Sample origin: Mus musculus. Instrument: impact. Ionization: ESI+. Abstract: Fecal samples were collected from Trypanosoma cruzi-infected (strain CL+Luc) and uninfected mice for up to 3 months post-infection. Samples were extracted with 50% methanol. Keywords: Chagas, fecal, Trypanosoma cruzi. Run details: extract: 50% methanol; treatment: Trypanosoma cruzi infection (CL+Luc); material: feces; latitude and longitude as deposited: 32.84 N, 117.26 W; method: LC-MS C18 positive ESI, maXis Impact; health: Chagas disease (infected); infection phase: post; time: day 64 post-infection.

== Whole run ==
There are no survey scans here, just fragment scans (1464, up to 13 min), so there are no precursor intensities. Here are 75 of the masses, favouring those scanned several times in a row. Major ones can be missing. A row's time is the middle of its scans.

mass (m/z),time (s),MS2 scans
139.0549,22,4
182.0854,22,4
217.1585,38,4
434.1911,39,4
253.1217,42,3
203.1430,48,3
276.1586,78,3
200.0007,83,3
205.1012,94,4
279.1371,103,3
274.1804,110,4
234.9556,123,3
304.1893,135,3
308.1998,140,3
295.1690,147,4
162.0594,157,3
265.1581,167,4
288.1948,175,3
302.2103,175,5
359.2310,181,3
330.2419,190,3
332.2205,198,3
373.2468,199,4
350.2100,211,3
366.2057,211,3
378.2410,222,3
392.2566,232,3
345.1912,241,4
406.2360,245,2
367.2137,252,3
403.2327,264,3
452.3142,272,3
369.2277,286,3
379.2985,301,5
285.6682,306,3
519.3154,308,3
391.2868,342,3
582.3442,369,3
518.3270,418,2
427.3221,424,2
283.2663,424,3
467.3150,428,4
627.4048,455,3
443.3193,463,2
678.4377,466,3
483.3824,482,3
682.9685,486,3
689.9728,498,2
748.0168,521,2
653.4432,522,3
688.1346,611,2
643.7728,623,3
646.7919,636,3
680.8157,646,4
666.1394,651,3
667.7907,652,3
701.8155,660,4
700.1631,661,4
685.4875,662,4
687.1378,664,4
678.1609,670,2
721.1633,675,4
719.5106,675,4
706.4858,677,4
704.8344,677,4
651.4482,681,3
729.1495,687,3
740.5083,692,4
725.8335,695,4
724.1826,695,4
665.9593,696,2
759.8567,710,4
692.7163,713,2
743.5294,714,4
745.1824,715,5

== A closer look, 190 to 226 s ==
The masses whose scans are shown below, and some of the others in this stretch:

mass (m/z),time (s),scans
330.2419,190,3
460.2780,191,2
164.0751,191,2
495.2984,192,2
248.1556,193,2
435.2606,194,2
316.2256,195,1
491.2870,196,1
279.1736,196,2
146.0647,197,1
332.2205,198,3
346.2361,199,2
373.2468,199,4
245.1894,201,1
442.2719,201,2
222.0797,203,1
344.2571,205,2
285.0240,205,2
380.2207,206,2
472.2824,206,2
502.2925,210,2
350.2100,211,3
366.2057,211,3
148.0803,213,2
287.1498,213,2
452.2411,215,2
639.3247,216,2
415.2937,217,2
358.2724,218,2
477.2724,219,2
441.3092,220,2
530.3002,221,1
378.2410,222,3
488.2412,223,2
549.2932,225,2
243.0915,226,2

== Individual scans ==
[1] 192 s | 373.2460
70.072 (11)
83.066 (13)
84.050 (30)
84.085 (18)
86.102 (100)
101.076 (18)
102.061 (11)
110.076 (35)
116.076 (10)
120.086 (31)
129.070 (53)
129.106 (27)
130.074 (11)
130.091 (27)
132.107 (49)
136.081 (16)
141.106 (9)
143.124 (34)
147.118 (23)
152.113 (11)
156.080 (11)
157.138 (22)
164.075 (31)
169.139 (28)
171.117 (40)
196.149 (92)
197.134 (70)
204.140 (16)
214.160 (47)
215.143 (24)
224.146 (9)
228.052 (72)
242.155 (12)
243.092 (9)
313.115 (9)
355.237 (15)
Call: Ion formula probably C17H33N4O5+. This ion alone may not settle the call. Some main peaks are unassigned, so the spectrum may be mixed.

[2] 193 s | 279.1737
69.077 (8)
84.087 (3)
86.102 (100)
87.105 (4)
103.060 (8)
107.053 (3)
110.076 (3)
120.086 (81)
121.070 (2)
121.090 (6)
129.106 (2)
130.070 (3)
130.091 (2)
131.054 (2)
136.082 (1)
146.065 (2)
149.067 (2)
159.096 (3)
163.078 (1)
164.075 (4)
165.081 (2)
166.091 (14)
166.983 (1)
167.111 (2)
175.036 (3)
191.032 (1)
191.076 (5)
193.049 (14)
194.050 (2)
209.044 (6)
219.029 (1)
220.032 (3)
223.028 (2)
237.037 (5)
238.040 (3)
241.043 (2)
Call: Ion formula probably C15H23N2O3+. This scan alone may not settle the call. Some main peaks are unassigned, so the spectrum may be mixed.

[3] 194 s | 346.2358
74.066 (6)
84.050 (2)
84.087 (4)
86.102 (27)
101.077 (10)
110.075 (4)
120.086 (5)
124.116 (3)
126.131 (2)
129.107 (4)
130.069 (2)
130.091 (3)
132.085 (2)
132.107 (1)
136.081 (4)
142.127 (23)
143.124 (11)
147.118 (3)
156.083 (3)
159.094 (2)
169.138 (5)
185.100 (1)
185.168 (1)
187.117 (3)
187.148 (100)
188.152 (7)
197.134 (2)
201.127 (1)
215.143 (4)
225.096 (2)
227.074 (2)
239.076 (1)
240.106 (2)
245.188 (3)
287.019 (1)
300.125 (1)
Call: Likely formula C16H31N3O5 ([M+H]+, ion C16H32N3O5+). This scan alone may not settle the call.
Peak assignments:
- 187.148 C14H19+

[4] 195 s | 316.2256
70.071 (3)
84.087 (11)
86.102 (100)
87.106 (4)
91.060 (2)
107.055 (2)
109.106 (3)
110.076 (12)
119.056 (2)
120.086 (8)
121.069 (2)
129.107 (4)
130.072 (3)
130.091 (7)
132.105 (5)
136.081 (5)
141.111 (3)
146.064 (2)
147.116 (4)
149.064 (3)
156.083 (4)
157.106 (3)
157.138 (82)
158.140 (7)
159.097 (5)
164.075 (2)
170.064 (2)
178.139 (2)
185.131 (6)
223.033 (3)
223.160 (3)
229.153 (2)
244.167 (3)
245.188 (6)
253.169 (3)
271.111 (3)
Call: Likely formula C15H29N3O4 ([M+H]+, ion C15H30N3O4+). Some main peaks are unassigned, so the spectrum may be mixed.

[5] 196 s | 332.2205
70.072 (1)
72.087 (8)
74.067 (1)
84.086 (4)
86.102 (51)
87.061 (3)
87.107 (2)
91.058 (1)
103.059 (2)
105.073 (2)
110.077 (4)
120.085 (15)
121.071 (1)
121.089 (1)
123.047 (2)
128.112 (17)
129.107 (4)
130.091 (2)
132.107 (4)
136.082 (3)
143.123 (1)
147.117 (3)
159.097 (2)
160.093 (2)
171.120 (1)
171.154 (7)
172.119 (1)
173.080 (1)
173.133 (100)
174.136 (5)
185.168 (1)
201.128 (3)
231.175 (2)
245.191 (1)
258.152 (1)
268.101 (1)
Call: Ion formula probably C15H30N3O5+.
Peak assignments:
- 173.133 C13H17+
Possible structures for C15H29N3O5 [M+H]+ (probability):
- 0.15 Ser-Leu-Leu, CC(C)CC(NC(=O)C(CC(C)C)NC(=O)C(N)CO)C(=O)O
- 0.04 Ser-Ile-Ile, CCC(C)C(NC(=O)C(NC(=O)C(N)CO)C(C)CC)C(=O)O
- 0.04 Thr-Val-Leu, CC(C)CC(NC(=O)C(NC(=O)C(N)C(C)O)C(C)C)C(=O)O
- 0.04 Ser-Ile-Leu, CCC(C)C(NC(=O)C(N)CO)C(=O)NC(CC(C)C)C(=O)O
- 0.03 Ser-Leu-Ile, CCC(C)C(NC(=O)C(CC(C)C)NC(=O)C(N)CO)C(=O)O
- 0.70 other

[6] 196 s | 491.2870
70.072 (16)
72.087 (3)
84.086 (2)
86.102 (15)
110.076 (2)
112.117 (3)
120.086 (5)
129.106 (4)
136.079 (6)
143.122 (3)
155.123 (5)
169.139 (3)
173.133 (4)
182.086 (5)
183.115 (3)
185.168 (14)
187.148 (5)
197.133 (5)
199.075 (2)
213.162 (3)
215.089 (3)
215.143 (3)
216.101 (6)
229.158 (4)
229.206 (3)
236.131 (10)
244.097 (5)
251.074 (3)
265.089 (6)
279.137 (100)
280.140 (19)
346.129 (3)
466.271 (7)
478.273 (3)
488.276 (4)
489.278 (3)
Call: Likely formula C25H38N4O6 ([M+H]+, ion C25H39N4O6+). This scan alone may not settle the call.
Peak assignments:
- 279.137 C14H19N2O4+
- 265.089 C17H13O3+
- 244.097 C14H14NO3+
- 236.131 C13H18NO3+
- 197.133 C15H17+
- 187.148 C14H19+

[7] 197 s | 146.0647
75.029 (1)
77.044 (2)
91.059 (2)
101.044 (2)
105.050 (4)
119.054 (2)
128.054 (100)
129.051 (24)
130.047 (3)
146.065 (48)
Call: Likely formula C6H11NOS ([M+H]+, ion C6H12NOS+). This scan alone may not settle the call.
Peak assignments:
- 146.065 precursor
- 128.054 C6H10NS+ loss of H2O

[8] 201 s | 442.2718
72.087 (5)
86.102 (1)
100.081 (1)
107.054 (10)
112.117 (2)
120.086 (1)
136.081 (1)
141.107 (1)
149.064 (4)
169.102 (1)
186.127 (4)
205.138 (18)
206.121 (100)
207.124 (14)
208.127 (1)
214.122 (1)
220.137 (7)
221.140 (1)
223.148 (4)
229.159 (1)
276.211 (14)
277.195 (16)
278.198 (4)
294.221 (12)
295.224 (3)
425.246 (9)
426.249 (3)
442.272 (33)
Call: Ion formula probably C25H36N3O4+. This scan alone may not settle the call. Some main peaks are unassigned, so the spectrum may be mixed.

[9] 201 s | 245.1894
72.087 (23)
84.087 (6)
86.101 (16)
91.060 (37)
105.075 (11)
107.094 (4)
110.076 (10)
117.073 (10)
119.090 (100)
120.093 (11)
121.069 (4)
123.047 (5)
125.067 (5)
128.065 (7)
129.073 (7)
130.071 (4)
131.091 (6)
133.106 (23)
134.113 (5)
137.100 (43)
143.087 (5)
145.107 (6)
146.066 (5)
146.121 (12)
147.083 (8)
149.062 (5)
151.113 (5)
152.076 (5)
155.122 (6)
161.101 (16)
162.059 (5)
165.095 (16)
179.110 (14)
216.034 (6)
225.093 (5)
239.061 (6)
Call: Ion formula probably C17H25O+. This spectrum alone may not be enough to confirm it. Some main peaks are unassigned, so the spectrum may be mixed.

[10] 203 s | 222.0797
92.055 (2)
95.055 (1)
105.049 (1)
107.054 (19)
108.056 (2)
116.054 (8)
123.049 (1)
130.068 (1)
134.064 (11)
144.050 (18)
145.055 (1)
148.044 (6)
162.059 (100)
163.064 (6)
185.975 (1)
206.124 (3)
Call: Likely formula C8H15NO4S ([M+H]+, ion C8H16NO4S+).
Peak assignments:
- 162.059 C6H12NO2S+ loss of C2H4O2
- 148.044 C5H10NO2S+ loss of C3H6O2
- 144.050 C6H10NOS+ loss of C2H6O3
- 134.064 C5H12NOS+ loss of C3H4O3
- 116.054 C5H10NS+
- 107.054 C4H11OS+

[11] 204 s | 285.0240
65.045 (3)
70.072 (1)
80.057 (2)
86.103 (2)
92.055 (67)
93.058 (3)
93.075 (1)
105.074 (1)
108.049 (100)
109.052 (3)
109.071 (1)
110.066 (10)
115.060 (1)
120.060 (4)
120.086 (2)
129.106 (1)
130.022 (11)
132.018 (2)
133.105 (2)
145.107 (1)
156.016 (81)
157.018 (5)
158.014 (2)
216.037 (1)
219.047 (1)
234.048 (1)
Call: [M+H]+ of C10H9ClN4O2S, probably Sulfachloropyridazine, Nc1ccc(S(=O)(=O)Nc2ccc(Cl)nn2)cc1. Some main peaks are unassigned, so the spectrum may be mixed.

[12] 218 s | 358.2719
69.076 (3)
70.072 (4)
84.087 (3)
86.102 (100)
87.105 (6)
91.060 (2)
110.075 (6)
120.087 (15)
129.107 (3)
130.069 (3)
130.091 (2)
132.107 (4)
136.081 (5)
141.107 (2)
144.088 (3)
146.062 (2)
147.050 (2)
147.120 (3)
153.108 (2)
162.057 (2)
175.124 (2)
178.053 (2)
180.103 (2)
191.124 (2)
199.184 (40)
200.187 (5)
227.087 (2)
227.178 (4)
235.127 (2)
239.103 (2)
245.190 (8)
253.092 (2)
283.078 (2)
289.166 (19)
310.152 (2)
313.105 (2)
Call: Ion formula probably C18H36N3O4+. Some main peaks are unassigned, so the spectrum may be mixed.

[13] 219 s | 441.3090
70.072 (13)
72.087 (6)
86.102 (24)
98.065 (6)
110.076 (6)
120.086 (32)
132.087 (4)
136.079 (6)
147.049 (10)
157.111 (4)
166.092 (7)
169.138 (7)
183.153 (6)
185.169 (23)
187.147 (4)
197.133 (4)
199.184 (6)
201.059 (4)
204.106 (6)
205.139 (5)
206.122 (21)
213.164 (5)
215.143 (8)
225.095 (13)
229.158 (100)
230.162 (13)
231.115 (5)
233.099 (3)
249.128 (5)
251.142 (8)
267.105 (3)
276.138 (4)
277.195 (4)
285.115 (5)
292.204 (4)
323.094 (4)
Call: Ion formula probably C22H41N4O5+. This scan alone may not settle the call.

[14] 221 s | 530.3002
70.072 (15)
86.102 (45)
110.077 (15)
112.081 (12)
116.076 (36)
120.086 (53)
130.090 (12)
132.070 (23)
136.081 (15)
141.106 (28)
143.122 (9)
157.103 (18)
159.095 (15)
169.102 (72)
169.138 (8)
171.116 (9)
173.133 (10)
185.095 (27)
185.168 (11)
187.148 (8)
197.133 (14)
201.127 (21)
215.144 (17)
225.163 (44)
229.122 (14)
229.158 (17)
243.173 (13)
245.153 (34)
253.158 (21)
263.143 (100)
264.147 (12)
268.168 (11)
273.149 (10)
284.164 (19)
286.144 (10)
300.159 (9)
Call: Not annotated.

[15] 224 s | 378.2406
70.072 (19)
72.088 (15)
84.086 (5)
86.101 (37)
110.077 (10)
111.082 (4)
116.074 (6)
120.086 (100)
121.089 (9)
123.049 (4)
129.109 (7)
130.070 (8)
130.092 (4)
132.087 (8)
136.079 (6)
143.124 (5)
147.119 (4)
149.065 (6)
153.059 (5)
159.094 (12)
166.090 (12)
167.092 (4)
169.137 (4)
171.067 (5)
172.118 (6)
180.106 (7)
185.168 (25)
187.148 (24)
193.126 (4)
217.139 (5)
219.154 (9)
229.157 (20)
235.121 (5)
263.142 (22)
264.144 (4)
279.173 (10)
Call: Ion formula probably C20H32N3O4+. Some main peaks are unassigned, so the spectrum may be mixed.

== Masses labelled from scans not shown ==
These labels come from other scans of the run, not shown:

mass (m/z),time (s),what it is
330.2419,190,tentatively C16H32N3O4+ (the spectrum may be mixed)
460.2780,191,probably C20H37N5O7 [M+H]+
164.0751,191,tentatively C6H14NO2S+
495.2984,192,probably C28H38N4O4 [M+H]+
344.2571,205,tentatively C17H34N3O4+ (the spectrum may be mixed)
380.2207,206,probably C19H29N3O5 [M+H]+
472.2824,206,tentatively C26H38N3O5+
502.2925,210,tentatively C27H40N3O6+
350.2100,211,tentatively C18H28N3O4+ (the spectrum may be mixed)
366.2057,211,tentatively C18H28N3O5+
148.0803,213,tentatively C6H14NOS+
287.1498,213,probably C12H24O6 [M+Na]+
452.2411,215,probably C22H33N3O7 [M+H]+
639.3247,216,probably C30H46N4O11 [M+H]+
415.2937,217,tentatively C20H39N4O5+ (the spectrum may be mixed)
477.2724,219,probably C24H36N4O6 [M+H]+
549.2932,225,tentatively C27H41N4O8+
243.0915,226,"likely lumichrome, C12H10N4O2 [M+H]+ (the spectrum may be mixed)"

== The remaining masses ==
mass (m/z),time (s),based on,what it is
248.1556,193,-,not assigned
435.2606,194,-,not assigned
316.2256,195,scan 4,probably C15H29N3O4 [M+H]+ (the spectrum may be mixed)
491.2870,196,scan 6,probably C25H38N4O6 [M+H]+
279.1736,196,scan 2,tentatively C15H23N2O3+ (the spectrum may be mixed)
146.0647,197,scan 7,probably C6H11NOS [M+H]+
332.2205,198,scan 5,tentatively C15H30N3O5+
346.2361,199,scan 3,probably C16H31N3O5 [M+H]+
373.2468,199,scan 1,tentatively C17H33N4O5+ (the spectrum may be mixed)
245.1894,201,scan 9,tentatively C17H25O+ (the spectrum may be mixed)
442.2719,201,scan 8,tentatively C25H36N3O4+ (the spectrum may be mixed)
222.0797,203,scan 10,probably C8H15NO4S [M+H]+
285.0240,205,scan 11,"likely Sulfachloropyridazine, C10H9ClN4O2S [M+H]+ (the spectrum may be mixed), often an added standard"
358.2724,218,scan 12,tentatively C18H36N3O4+ (the spectrum may be mixed)
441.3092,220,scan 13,tentatively C22H41N4O5+
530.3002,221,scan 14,not assigned
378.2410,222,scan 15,tentatively C20H32N3O4+ (the spectrum may be mixed)
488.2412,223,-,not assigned